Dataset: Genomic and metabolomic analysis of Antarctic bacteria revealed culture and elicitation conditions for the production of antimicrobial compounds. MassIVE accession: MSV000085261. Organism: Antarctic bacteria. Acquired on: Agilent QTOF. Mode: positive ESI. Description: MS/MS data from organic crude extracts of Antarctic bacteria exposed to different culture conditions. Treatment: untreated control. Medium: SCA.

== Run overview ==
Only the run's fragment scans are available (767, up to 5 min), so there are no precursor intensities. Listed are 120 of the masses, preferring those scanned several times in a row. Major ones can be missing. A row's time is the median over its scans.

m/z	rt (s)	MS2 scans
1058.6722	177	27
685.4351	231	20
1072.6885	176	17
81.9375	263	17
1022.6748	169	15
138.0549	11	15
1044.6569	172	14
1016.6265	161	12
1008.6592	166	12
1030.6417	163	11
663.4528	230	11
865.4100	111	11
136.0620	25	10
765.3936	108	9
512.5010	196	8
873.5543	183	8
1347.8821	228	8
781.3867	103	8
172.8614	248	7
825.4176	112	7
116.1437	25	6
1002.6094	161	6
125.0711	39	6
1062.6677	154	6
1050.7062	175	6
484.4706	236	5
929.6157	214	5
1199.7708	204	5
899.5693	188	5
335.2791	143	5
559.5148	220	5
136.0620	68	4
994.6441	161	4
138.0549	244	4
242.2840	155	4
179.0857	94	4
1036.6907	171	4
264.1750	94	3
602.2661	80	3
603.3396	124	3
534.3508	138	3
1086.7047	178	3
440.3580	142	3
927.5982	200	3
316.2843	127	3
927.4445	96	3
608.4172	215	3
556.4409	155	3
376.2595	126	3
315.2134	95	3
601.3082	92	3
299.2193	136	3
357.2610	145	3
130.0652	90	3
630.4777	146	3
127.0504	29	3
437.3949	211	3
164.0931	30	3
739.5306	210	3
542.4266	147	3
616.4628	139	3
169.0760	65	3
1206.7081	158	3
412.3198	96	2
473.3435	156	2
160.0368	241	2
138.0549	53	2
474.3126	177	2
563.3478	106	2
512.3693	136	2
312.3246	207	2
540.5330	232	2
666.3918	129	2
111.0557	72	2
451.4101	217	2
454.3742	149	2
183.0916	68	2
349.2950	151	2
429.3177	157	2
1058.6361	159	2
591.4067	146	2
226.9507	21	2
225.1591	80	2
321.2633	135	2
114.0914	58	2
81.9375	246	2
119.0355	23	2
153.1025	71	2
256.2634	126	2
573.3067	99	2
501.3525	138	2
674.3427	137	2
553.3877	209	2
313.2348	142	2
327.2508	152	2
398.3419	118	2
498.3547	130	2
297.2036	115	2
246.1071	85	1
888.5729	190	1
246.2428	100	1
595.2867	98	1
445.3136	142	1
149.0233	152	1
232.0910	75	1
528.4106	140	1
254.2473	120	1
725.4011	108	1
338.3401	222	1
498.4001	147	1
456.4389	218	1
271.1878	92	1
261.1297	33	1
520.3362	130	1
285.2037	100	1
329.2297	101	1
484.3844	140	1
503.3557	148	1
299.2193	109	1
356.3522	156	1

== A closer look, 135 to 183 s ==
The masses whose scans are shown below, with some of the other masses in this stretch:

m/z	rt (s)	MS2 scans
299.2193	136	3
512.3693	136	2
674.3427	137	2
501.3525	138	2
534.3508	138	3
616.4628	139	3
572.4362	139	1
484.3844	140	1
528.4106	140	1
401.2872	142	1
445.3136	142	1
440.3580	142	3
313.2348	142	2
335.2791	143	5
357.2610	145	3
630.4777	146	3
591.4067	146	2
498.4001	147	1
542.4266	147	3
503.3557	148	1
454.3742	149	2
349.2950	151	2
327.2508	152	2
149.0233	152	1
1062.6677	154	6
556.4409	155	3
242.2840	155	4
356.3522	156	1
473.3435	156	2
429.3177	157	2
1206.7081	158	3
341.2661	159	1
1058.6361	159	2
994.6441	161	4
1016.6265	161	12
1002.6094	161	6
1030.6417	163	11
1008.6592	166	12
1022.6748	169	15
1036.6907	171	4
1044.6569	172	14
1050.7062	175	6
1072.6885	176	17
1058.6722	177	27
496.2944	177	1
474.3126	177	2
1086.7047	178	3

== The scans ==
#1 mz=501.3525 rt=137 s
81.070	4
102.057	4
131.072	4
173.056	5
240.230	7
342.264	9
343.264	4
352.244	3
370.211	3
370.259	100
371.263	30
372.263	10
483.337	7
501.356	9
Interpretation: Ion C26H49N2O7+, likely [M+H]+ of C26H48N2O7; structure open. Estimated probability 0.93. Likely class: Carboxylic acids and derivatives. A better scan would help confirm this.
Annotated peaks:
173.056 C6H9N2O4+
240.230 C15H30NO+
342.264 C19H36NO4+
370.259 C20H36NO5+
483.337 C26H47N2O6+
501.356 C26H49N2O7+ precursor

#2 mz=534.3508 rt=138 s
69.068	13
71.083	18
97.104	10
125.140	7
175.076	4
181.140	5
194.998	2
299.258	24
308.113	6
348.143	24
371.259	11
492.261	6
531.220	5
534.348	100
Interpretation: Ion C27H49N3NaO6+, likely [M+Na]+ of C27H49N3O6; structure open. This ion alone may not settle the call. Estimated probability 0.90.
Annotated peaks:
69.068 C5H9+
175.076 C11H11O2+
299.258 C18H35O3+
308.113 C13H19NNaO6+
348.143 C16H23NNaO6+
371.259 C24H35O3+
534.348 C27H49N3NaO6+ precursor

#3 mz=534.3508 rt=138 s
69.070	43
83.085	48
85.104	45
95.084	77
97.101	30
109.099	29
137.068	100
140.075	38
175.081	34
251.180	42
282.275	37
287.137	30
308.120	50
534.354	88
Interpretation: Ion C27H49N3NaO6+, likely [M+Na]+ of C27H49N3O6; structure open. Estimated probability 0.90. Likely class: Carboxylic acids and derivatives. This ion alone may not settle the call.
Annotated peaks:
69.070 C5H9+
83.085 C6H11+
97.101 C7H13+
137.068 C5H10N2NaO+
251.180 C19H23+
308.120 C12H19N3NaO5+
534.354 C27H49N3NaO6+ precursor

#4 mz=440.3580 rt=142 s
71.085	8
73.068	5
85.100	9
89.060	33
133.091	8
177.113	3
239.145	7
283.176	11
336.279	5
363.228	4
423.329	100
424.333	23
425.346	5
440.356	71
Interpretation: Ion C22H50NO7+, likely [M+NH4]+ of C22H46O7; structure open. Estimated probability 0.94. Likely class: Organooxygen compounds.
Possible structures for C22H46O7 [M+NH4]+ (probability):
CCCCCCCCCCOCCOCCOCCOCCOCCOCCO 42%
CCCCCCCCC(C)OCCOCCOCCOCCOCCOCCO (in silico) 5%
CCCCCC(CCC)COCCOCCOCCOCCOCCOCCO 5%
other 48%
Annotated peaks:
71.085 C5H11+
85.100 C6H13+
89.060 C4H9O2+
283.176 C12H27O7+
423.329 C22H47O7+
440.356 C22H50NO7+ precursor

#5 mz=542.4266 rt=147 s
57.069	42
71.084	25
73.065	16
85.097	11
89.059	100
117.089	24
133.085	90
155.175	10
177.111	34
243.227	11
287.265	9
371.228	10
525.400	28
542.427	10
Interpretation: Ion C27H60NO9+, likely [M+NH4]+ of C27H56O9; structure open. Estimated probability 0.97. Likely class: Organooxygen compounds.
Possible structures for C27H56O9 [M+NH4]+ (probability):
CCCCCCCCCCCOCCOCCOCCOCCOCCOCCOCCOCCO 49%
other 51%
Annotated peaks:
57.069 C4H9+
71.084 C5H11+
73.065 C4H9O+
89.059 C4H9O2+
117.089 C6H13O2+
133.085 C6H13O3+
177.111 C8H17O4+
371.228 C16H35O9+
525.400 C27H57O9+
542.427 C27H60NO9+ precursor

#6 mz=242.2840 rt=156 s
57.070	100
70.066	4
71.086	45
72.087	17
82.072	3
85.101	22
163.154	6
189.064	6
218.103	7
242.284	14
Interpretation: Ion formula C16H36N+; adduct and structure open. Estimated probability 1.00. Likely class: Organonitrogen compounds.
Annotated peaks:
57.070 C4H9+
71.086 C5H11+
85.101 C6H13+
242.284 C16H36N+ precursor

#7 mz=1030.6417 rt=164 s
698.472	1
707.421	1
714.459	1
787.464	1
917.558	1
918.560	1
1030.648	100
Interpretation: Tentatively Surfactin A, CC(C)CCCCCCCC1CC(=O)NC(CCC(=O)O)C(=O)NC(CC(C)C)C(=O)NC(CC(C)C)C(=O)NC(C(C)C)C(=O)NC(CC(=O)O)C(=O)NC(CC(C)C)C(=O)NC(CC(C)C)C(=O)O1 or a related isomer (C51H89N7O13, [M+Na]+). A better scan would help confirm this. Estimated probability 0.53.

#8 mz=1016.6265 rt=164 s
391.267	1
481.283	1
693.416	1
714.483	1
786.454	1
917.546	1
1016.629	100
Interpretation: Ion C50H87N7NaO13+, likely [M+Na]+ of C50H87N7O13; structure open. A better scan would help confirm this. Estimated probability 0.72.

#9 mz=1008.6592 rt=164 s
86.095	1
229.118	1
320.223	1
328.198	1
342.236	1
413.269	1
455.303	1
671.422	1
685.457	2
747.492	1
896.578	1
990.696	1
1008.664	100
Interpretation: Appears at about the same time as scan 7, and the two masses fit one molecule, C51H89N7O13, as [M+Na]+ there and [M+H]+ here. Tentatively Surfactin A, CC(C)CCCCCCCC1CC(=O)NC(CCC(=O)O)C(=O)NC(CC(C)C)C(=O)NC(CC(C)C)C(=O)NC(C(C)C)C(=O)NC(CC(=O)O)C(=O)NC(CC(C)C)C(=O)NC(CC(C)C)C(=O)O1 or a related isomer (C51H89N7O13, [M+H]+). Estimated probability 0.69.
Possible structures for C51H89N7O13 [M+H]+ (probability):
Surfactin A, CC(C)CCCCCCCC1CC(=O)NC(CCC(=O)O)C(=O)NC(CC(C)C)C(=O)NC(CC(C)C)C(=O)NC(C(C)C)C(=O)NC(CC(=O)O)C(=O)NC(CC(C)C)C(=O)NC(CC(C)C)C(=O)O1 38%
CCC(C)CCCCCCC1CC(=O)NC(CCC(=O)O)C(=O)NC(CC(C)C)C(=O)NC(CC(C)C)C(=O)NC(C(C)C)C(=O)NC(CC(=O)O)C(=O)NC(CC(C)C)C(=O)NC(CC(C)C)C(=O)O1 8%
CCC(C)CCCCCCC1CC(=O)NC(CCC(=O)O)C(=O)NC(CC(C)C)C(=O)NC(CC(C)C)C(=O)NC(C(C)C)C(=O)NC(CC(=O)O)C(=O)NC(CC(C)C)C(=O)NC(C(C)CC)C(=O)O1 5%
CC(C)CCCCCCCCC1CC(=O)NC(CCC(=O)O)C(=O)NC(CC(C)C)C(=O)NC(CC(C)C)C(=O)NC(C(C)C)C(=O)NC(CC(=O)O)C(=O)NC(CC(C)C)C(=O)NC(C(C)C)C(=O)O1 5%
CCC(C)CCCCCCCC1CC(=O)NC(CCC(=O)O)C(=O)NC(CC(C)C)C(=O)NC(CC(C)C)C(=O)NC(C(C)C)C(=O)NC(CC(=O)O)C(=O)NC(CC(C)C)C(=O)NC(C(C)C)C(=O)O1 4%
other 40%
Annotated peaks:
86.095 C5H12N+
1008.664 C51H90N7O13+ precursor

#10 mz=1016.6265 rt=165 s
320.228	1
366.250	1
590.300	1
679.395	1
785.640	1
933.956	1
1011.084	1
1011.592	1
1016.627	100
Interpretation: Ion C50H87N7NaO13+, likely [M+Na]+ of C50H87N7O13; structure open. A better scan would help confirm this. Estimated probability 0.76.
Possible structures for C50H87N7O13 [M+Na]+ (probability):
Lipopeptide NO, CC(C)CCCCCCC1CC(=O)NC(CCC(=O)O)C(=O)NC(CC(C)C)C(=O)NC(CC(C)C)C(=O)NC(C(C)C)C(=O)NC(CC(=O)O)C(=O)NC(CC(C)C)C(=O)NC(CC(C)C)C(=O)O1 33%
CCCCCCCCCC1CC(=O)NC(CCC(=O)O)C(=O)NC(CC(C)C)C(=O)NC(CC(C)C)C(=O)NC(C(C)C)C(=O)NC(CC(=O)O)C(=O)NC(CC(C)C)C(=O)NC(CC(C)C)C(=O)O1 13%
other 54%

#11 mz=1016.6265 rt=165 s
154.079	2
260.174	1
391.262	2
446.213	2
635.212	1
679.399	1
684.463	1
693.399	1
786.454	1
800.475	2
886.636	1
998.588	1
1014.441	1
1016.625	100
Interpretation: Ion C50H87N7NaO13+, likely [M+Na]+ of C50H87N7O13; structure open. A better scan would help confirm this. Estimated probability 0.74.
Possible structures for C50H87N7O13 [M+Na]+ (probability):
Lipopeptide NO, CC(C)CCCCCCC1CC(=O)NC(CCC(=O)O)C(=O)NC(CC(C)C)C(=O)NC(CC(C)C)C(=O)NC(C(C)C)C(=O)NC(CC(=O)O)C(=O)NC(CC(C)C)C(=O)NC(CC(C)C)C(=O)O1 33%
CCCCCCCCCC1CC(=O)NC(CCC(=O)O)C(=O)NC(CC(C)C)C(=O)NC(CC(C)C)C(=O)NC(C(C)C)C(=O)NC(CC(=O)O)C(=O)NC(CC(C)C)C(=O)NC(CC(C)C)C(=O)O1 13%
other 54%
Annotated peaks:
635.212 C26H36N4NaO13+
1016.625 C50H87N7NaO13+ precursor

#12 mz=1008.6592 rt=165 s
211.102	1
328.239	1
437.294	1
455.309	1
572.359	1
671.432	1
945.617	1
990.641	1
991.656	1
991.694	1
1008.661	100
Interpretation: Appears at about the same time as scan 7, and the two masses fit one molecule, C51H89N7O13, as [M+Na]+ there and [M+H]+ here. Tentatively Surfactin A, CC(C)CCCCCCCC1CC(=O)NC(CCC(=O)O)C(=O)NC(CC(C)C)C(=O)NC(CC(C)C)C(=O)NC(C(C)C)C(=O)NC(CC(=O)O)C(=O)NC(CC(C)C)C(=O)NC(CC(C)C)C(=O)O1 or a related isomer (C51H89N7O13, [M+H]+). Estimated probability 0.63.
Possible structures for C51H89N7O13 [M+H]+ (probability):
Surfactin A, CC(C)CCCCCCCC1CC(=O)NC(CCC(=O)O)C(=O)NC(CC(C)C)C(=O)NC(CC(C)C)C(=O)NC(C(C)C)C(=O)NC(CC(=O)O)C(=O)NC(CC(C)C)C(=O)NC(CC(C)C)C(=O)O1 49%
CCC(C)CCCCCCC1CC(=O)NC(CCC(=O)O)C(=O)NC(CC(C)C)C(=O)NC(CC(C)C)C(=O)NC(C(C)C)C(=O)NC(CC(=O)O)C(=O)NC(CC(C)C)C(=O)NC(CC(C)C)C(=O)O1 4%
other 47%
Annotated peaks:
211.102 C5H15N4O5+
328.239 C20H30N3O+
990.641 C51H88N7O12+
1008.661 C51H90N7O13+ precursor

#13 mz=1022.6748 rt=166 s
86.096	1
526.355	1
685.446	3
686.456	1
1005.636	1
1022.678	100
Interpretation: [M+H]+ of C52H91N7O13: Surfactin, CCCCCCCCCCCC1CC(=O)NC(CCC(=O)O)C(=O)NC(CC(C)C)C(=O)NC(CC(C)C)C(=O)NC(C(C)C)C(=O)NC(CC(=O)O)C(=O)NC(CC(C)C)C(=O)NC(CC(C)C)C(=O)O1, or an isomer much like it. Estimated probability 0.90. Likely class: Peptidomimetics. A better scan would help confirm this.
Possible structures for C52H91N7O13 [M+H]+ (probability):
Surfactin, CCCCCCCCCCCC1CC(=O)NC(CCC(=O)O)C(=O)NC(CC(C)C)C(=O)NC(CC(C)C)C(=O)NC(C(C)C)C(=O)NC(CC(=O)O)C(=O)NC(CC(C)C)C(=O)NC(CC(C)C)C(=O)O1 22%
Surfactin B, CC(C)CCCCCCCCC1CC(=O)NC(CCC(=O)O)C(=O)NC(CC(C)C)C(=O)NC(CC(C)C)C(=O)NC(C(C)C)C(=O)NC(CC(=O)O)C(=O)NC(CC(C)C)C(=O)NC(CC(C)C)C(=O)O1 16%
CCC(C)C1NC(=O)C(CC(C)C)NC(=O)C(CC(=O)O)NC(=O)C(C(C)C)NC(=O)C(CC(C)C)NC(=O)C(CC(C)C)NC(=O)C(CCC(=O)O)NC(=O)CC(CCCCCCCCC(C)C)OC1=O 8%
CC(C)CCCCCCCCCC1CC(=O)NC(CCC(=O)O)C(=O)NC(CC(C)C)C(=O)NC(CC(C)C)C(=O)NC(C(C)C)C(=O)NC(CC(=O)O)C(=O)NC(CC(C)C)C(=O)NC(C(C)C)C(=O)O1 5%
other 49%
Annotated peaks:
86.096 C5H12N+
1022.678 C52H92N7O13+ precursor

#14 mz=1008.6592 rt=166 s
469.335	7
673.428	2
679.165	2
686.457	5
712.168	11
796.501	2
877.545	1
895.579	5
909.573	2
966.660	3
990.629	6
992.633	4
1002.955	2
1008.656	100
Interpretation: Appears at about the same time as scan 7, and the two masses fit one molecule, C51H89N7O13, as [M+Na]+ there and [M+H]+ here. That would make the ion C51H90N7O13+.
Possible structures for C51H89N7O13 [M+H]+ (probability):
Surfactin A, CC(C)CCCCCCCC1CC(=O)NC(CCC(=O)O)C(=O)NC(CC(C)C)C(=O)NC(CC(C)C)C(=O)NC(C(C)C)C(=O)NC(CC(=O)O)C(=O)NC(CC(C)C)C(=O)NC(CC(C)C)C(=O)O1 27%
CCC(C)CCCCCCC1CC(=O)NC(CCC(=O)O)C(=O)NC(CC(C)C)C(=O)NC(CC(C)C)C(=O)NC(C(C)C)C(=O)NC(CC(=O)O)C(=O)NC(CC(C)C)C(=O)NC(CC(C)C)C(=O)O1 6%
other 67%
Annotated peaks:
992.633 C50H86N7O13+
1008.656 C51H90N7O13+ precursor

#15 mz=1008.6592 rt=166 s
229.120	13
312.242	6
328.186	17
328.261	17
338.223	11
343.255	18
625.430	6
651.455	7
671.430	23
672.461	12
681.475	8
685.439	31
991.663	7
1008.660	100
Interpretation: Elutes with scan 7, and together they fit one molecule, C51H89N7O13, as [M+Na]+ there and [M+H]+ here. So this ion is probably C51H90N7O13+.
Possible structures for C51H89N7O13 [M+H]+ (probability):
Surfactin A, CC(C)CCCCCCCC1CC(=O)NC(CCC(=O)O)C(=O)NC(CC(C)C)C(=O)NC(CC(C)C)C(=O)NC(C(C)C)C(=O)NC(CC(=O)O)C(=O)NC(CC(C)C)C(=O)NC(CC(C)C)C(=O)O1 24%
CCC(C)CCCCCCC1CC(=O)NC(CCC(=O)O)C(=O)NC(CC(C)C)C(=O)NC(CC(C)C)C(=O)NC(C(C)C)C(=O)NC(CC(=O)O)C(=O)NC(CC(C)C)C(=O)NC(CC(C)C)C(=O)O1 4%
CC(C)CCCCCCCCC1CC(=O)NC(CCC(=O)O)C(=O)NC(CC(C)C)C(=O)NC(CC(C)C)C(=O)NC(C(C)C)C(=O)NC(CC(=O)O)C(=O)NC(CC(C)C)C(=O)NC(C(C)C)C(=O)O1 3%
other 69%
Annotated peaks:
312.242 C20H30N3+
338.223 C21H28N3O+
343.255 C18H35N2O4+
1008.660 C51H90N7O13+ precursor

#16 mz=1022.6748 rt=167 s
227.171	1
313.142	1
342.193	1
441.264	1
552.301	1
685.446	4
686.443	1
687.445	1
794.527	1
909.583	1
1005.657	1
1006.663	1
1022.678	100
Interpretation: Best ion formula, uncertain: C52H92N7O13+. Estimated probability 0.51.
Possible structures for C52H91N7O13 [M+H]+ (probability):
Surfactin B, CC(C)CCCCCCCCC1CC(=O)NC(CCC(=O)O)C(=O)NC(CC(C)C)C(=O)NC(CC(C)C)C(=O)NC(C(C)C)C(=O)NC(CC(=O)O)C(=O)NC(CC(C)C)C(=O)NC(CC(C)C)C(=O)O1 16%
Surfactin, CCCCCCCCCCCC1CC(=O)NC(CCC(=O)O)C(=O)NC(CC(C)C)C(=O)NC(CC(C)C)C(=O)NC(C(C)C)C(=O)NC(CC(=O)O)C(=O)NC(CC(C)C)C(=O)NC(CC(C)C)C(=O)O1 6%
other 78%

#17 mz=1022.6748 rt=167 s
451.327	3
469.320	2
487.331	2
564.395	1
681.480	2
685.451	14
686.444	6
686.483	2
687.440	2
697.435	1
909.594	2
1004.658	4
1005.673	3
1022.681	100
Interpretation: Likely Surfactin B, CC(C)CCCCCCCCC1CC(=O)NC(CCC(=O)O)C(=O)NC(CC(C)C)C(=O)NC(CC(C)C)C(=O)NC(C(C)C)C(=O)NC(CC(=O)O)C(=O)NC(CC(C)C)C(=O)NC(CC(C)C)C(=O)O1 or a close isomer (C52H91N7O13, [M+H]+). Estimated probability 0.82.
Possible structures for C52H91N7O13 [M+H]+ (probability):
Surfactin B, CC(C)CCCCCCCCC1CC(=O)NC(CCC(=O)O)C(=O)NC(CC(C)C)C(=O)NC(CC(C)C)C(=O)NC(C(C)C)C(=O)NC(CC(=O)O)C(=O)NC(CC(C)C)C(=O)NC(CC(C)C)C(=O)O1 22%
Surfactin, CCCCCCCCCCCC1CC(=O)NC(CCC(=O)O)C(=O)NC(CC(C)C)C(=O)NC(CC(C)C)C(=O)NC(C(C)C)C(=O)NC(CC(=O)O)C(=O)NC(CC(C)C)C(=O)NC(CC(C)C)C(=O)O1 6%
CCC(C)C1NC(=O)C(CC(C)C)NC(=O)C(CC(=O)O)NC(=O)C(C(C)C)NC(=O)C(CC(C)C)NC(=O)C(CC(C)C)NC(=O)C(CCC(=O)O)NC(=O)CC(CCCCCCCCC(C)C)OC1=O 5%
CCC(C)CCCCCCCC1CC(=O)NC(CCC(=O)O)C(=O)NC(CC(C)C)C(=O)NC(CC(C)C)C(=O)NC(C(C)C)C(=O)NC(CC(=O)O)C(=O)NC(CC(C)C)C(=O)NC(CC(C)C)C(=O)O1 5%
CC(C)CCCCCCCCCC1CC(=O)NC(CC(=O)O)C(=O)NC(CC(C)C)C(=O)NC(CC(C)C)C(=O)NC(C(C)C)C(=O)NC(C(C)C)C(=O)NC(CCC(=O)O)C(=O)NC(CC(C)C)C(=O)O1 4%
other 58%
Annotated peaks:
1004.658 C52H90N7O12+
1022.681 C52H92N7O13+ precursor

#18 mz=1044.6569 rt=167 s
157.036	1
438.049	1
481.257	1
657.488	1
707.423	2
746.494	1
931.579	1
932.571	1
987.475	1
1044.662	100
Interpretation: Appears at about the same time as scan 13, and the two masses fit one molecule, C52H91N7O13, as [M+H]+ there and [M+Na]+ here. Going by this scan only: Likely Surfactin B, CC(C)CCCCCCCCC1CC(=O)NC(CCC(=O)O)C(=O)NC(CC(C)C)C(=O)NC(CC(C)C)C(=O)NC(C(C)C)C(=O)NC(CC(=O)O)C(=O)NC(CC(C)C)C(=O)NC(CC(C)C)C(=O)O1 or a close isomer (C52H91N7O13, [M+Na]+). Estimated probability 0.80. Likely class: Peptidomimetics.
Possible structures for C52H91N7O13 [M+Na]+ (probability):
Surfactin B, CC(C)CCCCCCCCC1CC(=O)NC(CCC(=O)O)C(=O)NC(CC(C)C)C(=O)NC(CC(C)C)C(=O)NC(C(C)C)C(=O)NC(CC(=O)O)C(=O)NC(CC(C)C)C(=O)NC(CC(C)C)C(=O)O1 49%
Surfactin, CCCCCCCCCCCC1CC(=O)NC(CCC(=O)O)C(=O)NC(CC(C)C)C(=O)NC(CC(C)C)C(=O)NC(C(C)C)C(=O)NC(CC(=O)O)C(=O)NC(CC(C)C)C(=O)NC(CC(C)C)C(=O)O1 17%
other 34%

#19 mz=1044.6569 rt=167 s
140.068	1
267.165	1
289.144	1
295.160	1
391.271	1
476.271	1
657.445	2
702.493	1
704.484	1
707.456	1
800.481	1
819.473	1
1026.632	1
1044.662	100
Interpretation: Elutes with scan 13, and together they fit one molecule, C52H91N7O13, as [M+H]+ there and [M+Na]+ here. Going by this scan only: Tentatively Surfactin B, CC(C)CCCCCCCCC1CC(=O)NC(CCC(=O)O)C(=O)NC(CC(C)C)C(=O)NC(CC(C)C)C(=O)NC(C(C)C)C(=O)NC(CC(=O)O)C(=O)NC(CC(C)C)C(=O)NC(CC(C)C)C(=O)O1 or a related isomer (C52H91N7O13, [M+Na]+). Estimated probability 0.51. Likely class: Peptidomimetics.
Possible structures for C52H91N7O13 [M+Na]+ (probability):
Surfactin B, CC(C)CCCCCCCCC1CC(=O)NC(CCC(=O)O)C(=O)NC(CC(C)C)C(=O)NC(CC(C)C)C(=O)NC(C(C)C)C(=O)NC(CC(=O)O)C(=O)NC(CC(C)C)C(=O)NC(CC(C)C)C(=O)O1 13%
other 87%

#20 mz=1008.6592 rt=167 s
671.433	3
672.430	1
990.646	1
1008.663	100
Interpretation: Elutes with scan 7, and the two masses fit one molecule, C51H89N7O13, as [M+Na]+ there and [M+H]+ here. So this ion is probably C51H90N7O13+.
Possible structures for C51H89N7O13 [M+H]+ (probability):
Surfactin A, CC(C)CCCCCCCC1CC(=O)NC(CCC(=O)O)C(=O)NC(CC(C)C)C(=O)NC(CC(C)C)C(=O)NC(C(C)C)C(=O)NC(CC(=O)O)C(=O)NC(CC(C)C)C(=O)NC(CC(C)C)C(=O)O1 15%
CCC(C)CCCCCCC1CC(=O)NC(CCC(=O)O)C(=O)NC(CC(C)C)C(=O)NC(CC(C)C)C(=O)NC(C(C)C)C(=O)NC(CC(=O)O)C(=O)NC(CC(C)C)C(=O)NC(CC(C)C)C(=O)O1 7%
CCC(C)C1NC(=O)C(CC(C)C)NC(=O)C(CC(=O)O)NC(=O)C(C(C)C)NC(=O)C(CC(C)C)NC(=O)C(CC(C)C)NC(=O)C(CCC(=O)O)NC(=O)CC(CCCCCCCC(C)C)OC1=O 6%
CCC(C)CCCCCCC1CC(=O)NC(CCC(=O)O)C(=O)NC(CC(C)C)C(=O)NC(CC(C)C)C(=O)NC(C(C)C)C(=O)NC(CC(=O)O)C(=O)NC(CC(C)C)C(=O)NC(C(C)CC)C(=O)O1 4%
CC(C)CCCCCCCCC1CC(=O)NC(CCC(=O)O)C(=O)NC(CC(C)C)C(=O)NC(CC(C)C)C(=O)NC(C(C)C)C(=O)NC(CC(=O)O)C(=O)NC(CC(C)C)C(=O)NC(C(C)C)C(=O)O1 4%
other 64%
Annotated peaks:
990.646 C51H88N7O12+
1008.663 C51H90N7O13+ precursor

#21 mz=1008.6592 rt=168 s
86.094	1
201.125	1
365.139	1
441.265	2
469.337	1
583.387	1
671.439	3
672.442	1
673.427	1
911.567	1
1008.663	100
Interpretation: Elutes with scan 7, and the two masses fit one molecule, C51H89N7O13, as [M+Na]+ there and [M+H]+ here. So this ion is probably C51H90N7O13+.
Possible structures for C51H89N7O13 [M+H]+ (probability):
Surfactin A, CC(C)CCCCCCCC1CC(=O)NC(CCC(=O)O)C(=O)NC(CC(C)C)C(=O)NC(CC(C)C)C(=O)NC(C(C)C)C(=O)NC(CC(=O)O)C(=O)NC(CC(C)C)C(=O)NC(CC(C)C)C(=O)O1 24%
CCC(C)CCCCCCC1CC(=O)NC(CCC(=O)O)C(=O)NC(CC(C)C)C(=O)NC(CC(C)C)C(=O)NC(C(C)C)C(=O)NC(CC(=O)O)C(=O)NC(CC(C)C)C(=O)NC(CC(C)C)C(=O)O1 4%
CC(C)CCCCCCCCC1CC(=O)NC(CCC(=O)O)C(=O)NC(CC(C)C)C(=O)NC(CC(C)C)C(=O)NC(C(C)C)C(=O)NC(CC(=O)O)C(=O)NC(CC(C)C)C(=O)NC(C(C)C)C(=O)O1 3%
other 69%

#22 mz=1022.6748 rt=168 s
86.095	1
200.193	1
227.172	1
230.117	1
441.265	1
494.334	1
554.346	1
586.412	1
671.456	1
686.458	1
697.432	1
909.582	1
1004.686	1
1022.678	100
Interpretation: Likely Surfactin B, CC(C)CCCCCCCCC1CC(=O)NC(CCC(=O)O)C(=O)NC(CC(C)C)C(=O)NC(CC(C)C)C(=O)NC(C(C)C)C(=O)NC(CC(=O)O)C(=O)NC(CC(C)C)C(=O)NC(CC(C)C)C(=O)O1 or a close isomer (C52H91N7O13, [M+H]+). Estimated probability 0.77. Likely class: Peptidomimetics.
Possible structures for C52H91N7O13 [M+H]+ (probability):
Surfactin B, CC(C)CCCCCCCCC1CC(=O)NC(CCC(=O)O)C(=O)NC(CC(C)C)C(=O)NC(CC(C)C)C(=O)NC(C(C)C)C(=O)NC(CC(=O)O)C(=O)NC(CC(C)C)C(=O)NC(CC(C)C)C(=O)O1 36%
Surfactin, CCCCCCCCCCCC1CC(=O)NC(CCC(=O)O)C(=O)NC(CC(C)C)C(=O)NC(CC(C)C)C(=O)NC(C(C)C)C(=O)NC(CC(=O)O)C(=O)NC(CC(C)C)C(=O)NC(CC(C)C)C(=O)O1 23%
other 41%
Annotated peaks:
86.095 C5H12N+
230.117 C14H16NO2+
1022.678 C52H92N7O13+ precursor

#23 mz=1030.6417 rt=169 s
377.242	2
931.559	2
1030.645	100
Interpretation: Ion C51H89N7NaO13+, likely [M+Na]+ of C51H89N7O13; structure open. Estimated probability 0.75. Likely class: Peptidomimetics. A better scan would help confirm this.

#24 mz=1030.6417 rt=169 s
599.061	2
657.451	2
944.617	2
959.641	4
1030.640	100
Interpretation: Tentatively Surfactin A, CC(C)CCCCCCCC1CC(=O)NC(CCC(=O)O)C(=O)NC(CC(C)C)C(=O)NC(CC(C)C)C(=O)NC(C(C)C)C(=O)NC(CC(=O)O)C(=O)NC(CC(C)C)C(=O)NC(CC(C)C)C(=O)O1 or a related isomer (C51H89N7O13, [M+Na]+). A better scan would help confirm this. Estimated probability 0.52.

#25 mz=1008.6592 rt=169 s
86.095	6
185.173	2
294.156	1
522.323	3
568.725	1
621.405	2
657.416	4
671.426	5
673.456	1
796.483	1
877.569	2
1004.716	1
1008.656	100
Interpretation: Comes out with scan 7, and the two masses fit one molecule, C51H89N7O13, as [M+Na]+ there and [M+H]+ here. The ion is then C51H90N7O13+.
Possible structures for C51H89N7O13 [M+H]+ (probability):
Surfactin A, CC(C)CCCCCCCC1CC(=O)NC(CCC(=O)O)C(=O)NC(CC(C)C)C(=O)NC(CC(C)C)C(=O)NC(C(C)C)C(=O)NC(CC(=O)O)C(=O)NC(CC(C)C)C(=O)NC(CC(C)C)C(=O)O1 24%
CCC(C)CCCCCCC1CC(=O)NC(CCC(=O)O)C(=O)NC(CC(C)C)C(=O)NC(CC(C)C)C(=O)NC(C(C)C)C(=O)NC(CC(=O)O)C(=O)NC(CC(C)C)C(=O)NC(CC(C)C)C(=O)O1 4%
CC(C)CCCCCCCCC1CC(=O)NC(CCC(=O)O)C(=O)NC(CC(C)C)C(=O)NC(CC(C)C)C(=O)NC(C(C)C)C(=O)NC(CC(=O)O)C(=O)NC(CC(C)C)C(=O)NC(C(C)C)C(=O)O1 3%
other 69%
Annotated peaks:
86.095 C5H12N+
1008.656 C51H90N7O13+ precursor

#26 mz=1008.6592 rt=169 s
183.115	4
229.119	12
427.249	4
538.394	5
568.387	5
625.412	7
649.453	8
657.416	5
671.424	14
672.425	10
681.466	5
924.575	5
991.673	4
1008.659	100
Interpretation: Comes out with scan 7, and together they fit one molecule, C51H89N7O13, as [M+Na]+ there and [M+H]+ here. The ion is then C51H90N7O13+.
Possible structures for C51H89N7O13 [M+H]+ (probability):
Surfactin A, CC(C)CCCCCCCC1CC(=O)NC(CCC(=O)O)C(=O)NC(CC(C)C)C(=O)NC(CC(C)C)C(=O)NC(C(C)C)C(=O)NC(CC(=O)O)C(=O)NC(CC(C)C)C(=O)NC(CC(C)C)C(=O)O1 24%
CCC(C)CCCCCCC1CC(=O)NC(CCC(=O)O)C(=O)NC(CC(C)C)C(=O)NC(CC(C)C)C(=O)NC(C(C)C)C(=O)NC(CC(=O)O)C(=O)NC(CC(C)C)C(=O)NC(CC(C)C)C(=O)O1 4%
CC(C)CCCCCCCCC1CC(=O)NC(CCC(=O)O)C(=O)NC(CC(C)C)C(=O)NC(CC(C)C)C(=O)NC(C(C)C)C(=O)NC(CC(=O)O)C(=O)NC(CC(C)C)C(=O)NC(C(C)C)C(=O)O1 3%
other 69%
Annotated peaks:
183.115 C14H15+
924.575 C49H78N7O10+
1008.659 C51H90N7O13+ precursor

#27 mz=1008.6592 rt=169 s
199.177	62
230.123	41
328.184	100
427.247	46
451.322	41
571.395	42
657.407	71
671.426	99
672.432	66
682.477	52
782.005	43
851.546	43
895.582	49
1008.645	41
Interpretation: Comes out with scan 7, and the two masses fit one molecule, C51H89N7O13, as [M+Na]+ there and [M+H]+ here. The ion is then C51H90N7O13+.
Possible structures for C51H89N7O13 [M+H]+ (probability):
Surfactin A, CC(C)CCCCCCCC1CC(=O)NC(CCC(=O)O)C(=O)NC(CC(C)C)C(=O)NC(CC(C)C)C(=O)NC(C(C)C)C(=O)NC(CC(=O)O)C(=O)NC(CC(C)C)C(=O)NC(CC(C)C)C(=O)O1 24%
CCC(C)CCCCCCC1CC(=O)NC(CCC(=O)O)C(=O)NC(CC(C)C)C(=O)NC(CC(C)C)C(=O)NC(C(C)C)C(=O)NC(CC(=O)O)C(=O)NC(CC(C)C)C(=O)NC(CC(C)C)C(=O)O1 4%
CC(C)CCCCCCCCC1CC(=O)NC(CCC(=O)O)C(=O)NC(CC(C)C)C(=O)NC(CC(C)C)C(=O)NC(C(C)C)C(=O)NC(CC(=O)O)C(=O)NC(CC(C)C)C(=O)NC(C(C)C)C(=O)O1 3%
other 69%
Annotated peaks:
230.123 C8H16N5O3+
1008.645 C51H90N7O13+ precursor

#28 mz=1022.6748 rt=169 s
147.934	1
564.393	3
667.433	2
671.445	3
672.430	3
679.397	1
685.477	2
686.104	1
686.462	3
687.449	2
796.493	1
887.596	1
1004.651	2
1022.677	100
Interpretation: Likely Surfactin B, CC(C)CCCCCCCCC1CC(=O)NC(CCC(=O)O)C(=O)NC(CC(C)C)C(=O)NC(CC(C)C)C(=O)NC(C(C)C)C(=O)NC(CC(=O)O)C(=O)NC(CC(C)C)C(=O)NC(CC(C)C)C(=O)O1 or a close isomer (C52H91N7O13, [M+H]+). Estimated probability 0.76. Likely class: Peptidomimetics.
Possible structures for C52H91N7O13 [M+H]+ (probability):
Surfactin B, CC(C)CCCCCCCCC1CC(=O)NC(CCC(=O)O)C(=O)NC(CC(C)C)C(=O)NC(CC(C)C)C(=O)NC(C(C)C)C(=O)NC(CC(=O)O)C(=O)NC(CC(C)C)C(=O)NC(CC(C)C)C(=O)O1 36%
Surfactin, CCCCCCCCCCCC1CC(=O)NC(CCC(=O)O)C(=O)NC(CC(C)C)C(=O)NC(CC(C)C)C(=O)NC(C(C)C)C(=O)NC(CC(=O)O)C(=O)NC(CC(C)C)C(=O)NC(CC(C)C)C(=O)O1 12%
other 52%
Annotated peaks:
1004.651 C52H90N7O12+
1022.677 C52H92N7O13+ precursor

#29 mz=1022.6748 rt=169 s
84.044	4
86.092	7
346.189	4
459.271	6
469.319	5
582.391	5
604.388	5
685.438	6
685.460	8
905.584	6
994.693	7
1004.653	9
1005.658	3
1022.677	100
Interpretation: Tentatively Surfactin, CCCCCCCCCCCC1CC(=O)NC(CCC(=O)O)C(=O)NC(CC(C)C)C(=O)NC(CC(C)C)C(=O)NC(C(C)C)C(=O)NC(CC(=O)O)C(=O)NC(CC(C)C)C(=O)NC(CC(C)C)C(=O)O1 or a related isomer (C52H91N7O13, [M+H]+). Estimated probability 0.58. Likely class: Peptidomimetics.
Annotated peaks:
84.044 C4H6NO+
1004.653 C52H90N7O12+
1022.677 C52H92N7O13+ precursor

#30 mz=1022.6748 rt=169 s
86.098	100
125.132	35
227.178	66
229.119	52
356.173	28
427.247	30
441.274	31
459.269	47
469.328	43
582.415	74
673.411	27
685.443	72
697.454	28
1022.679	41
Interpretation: Best ion formula, uncertain: C52H92N7O13+. Estimated probability 0.82. Likely class: Peptidomimetics.
Annotated peaks:
125.132 C9H17+
227.178 C17H23+
1022.679 C52H92N7O13+ precursor

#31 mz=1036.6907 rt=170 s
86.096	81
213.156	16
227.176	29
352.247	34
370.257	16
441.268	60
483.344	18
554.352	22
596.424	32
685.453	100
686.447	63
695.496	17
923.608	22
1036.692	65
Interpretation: Ion C53H94N7O13+, likely [M+H]+ of C53H93N7O13; structure open. Estimated probability 1.00. Likely class: Peptidomimetics.
Annotated peaks:
86.096 C5H12N+
227.176 C12H23N2O2+
1036.692 C53H94N7O13+ precursor

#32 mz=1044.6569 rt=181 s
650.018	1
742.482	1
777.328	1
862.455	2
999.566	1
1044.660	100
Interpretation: This mass peaks at the same time as that of scan 13, and the two masses fit one molecule, C52H91N7O13, as [M+H]+ there and [M+Na]+ here. The ion is then C52H91N7NaO13+.
Possible structures for C52H91N7O13 [M+Na]+ (probability):
Surfactin, CCCCCCCCCCCC1CC(=O)NC(CCC(=O)O)C(=O)NC(CC(C)C)C(=O)NC(CC(C)C)C(=O)NC(C(C)C)C(=O)NC(CC(=O)O)C(=O)NC(CC(C)C)C(=O)NC(CC(C)C)C(=O)O1 27%
Surfactin B, CC(C)CCCCCCCCC1CC(=O)NC(CCC(=O)O)C(=O)NC(CC(C)C)C(=O)NC(CC(C)C)C(=O)NC(C(C)C)C(=O)NC(CC(=O)O)C(=O)NC(CC(C)C)C(=O)NC(CC(C)C)C(=O)O1 5%
other 68%
Annotated peaks:
862.455 C39H65N7NaO13+
1044.660 C52H91N7NaO13+ precursor

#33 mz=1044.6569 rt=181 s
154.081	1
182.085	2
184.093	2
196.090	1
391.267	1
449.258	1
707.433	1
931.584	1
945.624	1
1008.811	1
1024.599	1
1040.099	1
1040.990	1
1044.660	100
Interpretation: This mass peaks at the same time as that of scan 13, and the two masses fit one molecule, C52H91N7O13, as [M+H]+ there and [M+Na]+ here. That would make the ion C52H91N7NaO13+.
Possible structures for C52H91N7O13 [M+Na]+ (probability):
Surfactin, CCCCCCCCCCCC1CC(=O)NC(CCC(=O)O)C(=O)NC(CC(C)C)C(=O)NC(CC(C)C)C(=O)NC(C(C)C)C(=O)NC(CC(=O)O)C(=O)NC(CC(C)C)C(=O)NC(CC(C)C)C(=O)O1 20%
Surfactin B, CC(C)CCCCCCCCC1CC(=O)NC(CCC(=O)O)C(=O)NC(CC(C)C)C(=O)NC(CC(C)C)C(=O)NC(C(C)C)C(=O)NC(CC(=O)O)C(=O)NC(CC(C)C)C(=O)NC(CC(C)C)C(=O)O1 8%
other 72%

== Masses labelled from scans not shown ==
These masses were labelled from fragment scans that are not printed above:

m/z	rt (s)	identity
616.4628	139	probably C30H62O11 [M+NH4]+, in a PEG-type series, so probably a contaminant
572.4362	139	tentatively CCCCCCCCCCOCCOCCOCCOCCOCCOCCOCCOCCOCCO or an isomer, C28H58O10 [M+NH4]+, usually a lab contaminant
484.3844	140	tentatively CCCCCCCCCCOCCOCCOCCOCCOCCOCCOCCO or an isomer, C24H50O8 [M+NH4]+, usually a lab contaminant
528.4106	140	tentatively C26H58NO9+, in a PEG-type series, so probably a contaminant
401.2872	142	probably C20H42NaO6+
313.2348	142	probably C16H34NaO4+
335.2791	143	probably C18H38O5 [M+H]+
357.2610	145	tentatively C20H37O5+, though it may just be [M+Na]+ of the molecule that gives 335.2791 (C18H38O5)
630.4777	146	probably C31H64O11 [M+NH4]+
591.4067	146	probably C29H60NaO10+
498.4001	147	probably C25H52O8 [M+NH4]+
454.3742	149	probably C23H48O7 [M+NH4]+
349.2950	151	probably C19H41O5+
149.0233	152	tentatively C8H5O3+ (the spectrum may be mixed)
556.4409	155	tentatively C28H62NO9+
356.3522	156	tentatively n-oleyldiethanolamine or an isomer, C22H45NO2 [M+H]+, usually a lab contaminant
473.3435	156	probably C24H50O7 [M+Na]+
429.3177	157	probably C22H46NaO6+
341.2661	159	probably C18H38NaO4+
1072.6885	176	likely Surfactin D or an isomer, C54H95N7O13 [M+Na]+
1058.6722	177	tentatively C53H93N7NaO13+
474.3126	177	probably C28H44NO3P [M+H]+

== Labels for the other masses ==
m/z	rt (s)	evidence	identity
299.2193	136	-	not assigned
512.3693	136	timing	probably [M+H]+ of the molecule that gives 534.3508 (C27H49N3O6)
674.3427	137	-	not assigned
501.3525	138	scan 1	probably C26H48N2O7 [M+H]+
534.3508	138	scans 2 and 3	probably C27H49N3O6 [M+Na]+
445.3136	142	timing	probably [M+Na]+ of the molecule that gives 440.3580 (C22H46O7), in a PEG-type series, so probably a contaminant
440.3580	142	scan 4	probably C22H46O7 [M+NH4]+, in a PEG-type series, so probably a contaminant
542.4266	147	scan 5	probably C27H56O9 [M+NH4]+
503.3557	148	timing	probably [M+Na]+ of the molecule that gives 498.4001 (C25H52O8)
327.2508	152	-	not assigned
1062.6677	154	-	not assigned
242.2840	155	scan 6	C16H36N+
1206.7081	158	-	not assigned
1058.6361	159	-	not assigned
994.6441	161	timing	probably [M+H]+ of the molecule that gives 1016.6265 (C50H87N7O13)
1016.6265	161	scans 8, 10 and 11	probably C50H87N7O13 [M+Na]+
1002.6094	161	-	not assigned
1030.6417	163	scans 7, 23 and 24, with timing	probably [M+Na]+ of the molecule that gives 1008.6592 (tentatively Surfactin A or an isomer)
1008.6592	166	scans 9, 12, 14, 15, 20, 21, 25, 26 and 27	tentatively Surfactin A or an isomer, C51H89N7O13 [M+H]+
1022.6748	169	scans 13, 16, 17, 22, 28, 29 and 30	likely Surfactin or an isomer, C52H91N7O13 [M+H]+
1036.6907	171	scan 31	probably C53H93N7O13 [M+H]+
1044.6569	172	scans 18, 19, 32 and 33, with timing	likely Surfactin B or an isomer, C52H91N7O13 [M+Na]+, though it may just be [M+Na]+ of the molecule that gives 1022.6748 (likely Surfactin or an isomer)
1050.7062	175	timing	probably [M+H]+ of the molecule that gives 1072.6885 (likely Surfactin D or an isomer)
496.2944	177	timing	probably [M+Na]+ of the molecule that gives 474.3126 (C28H44NO3P)
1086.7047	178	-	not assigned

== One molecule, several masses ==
- At 138 s, 2 masses probably come from one molecule, C27H49N3O6: 534.3508 [M+Na]+ and 512.3693 [M+H]+.
- At 142 s, 2 masses probably come from one molecule, C22H46O7, in a PEG-type series, so probably a contaminant: 440.3580 [M+NH4]+ and 445.3136 [M+Na]+.
- At 147 s, 2 masses probably come from one molecule, C25H52O8: 498.4001 [M+NH4]+ and 503.3557 [M+Na]+.
- At 161 s, 2 masses probably come from one molecule, C50H87N7O13: 1016.6265 [M+Na]+ and 994.6441 [M+H]+.
- At 166 s, 2 masses probably come from one molecule, tentatively Surfactin A or an isomer (C51H89N7O13): 1008.6592 [M+H]+ and 1030.6417 [M+Na]+.
- At 176 s, 2 masses probably come from one molecule, likely Surfactin D or an isomer (C54H95N7O13): 1072.6885 [M+Na]+ and 1050.7062 [M+H]+.
- At 177 s, 2 masses probably come from one molecule, C28H44NO3P: 474.3126 [M+H]+ and 496.2944 [M+Na]+.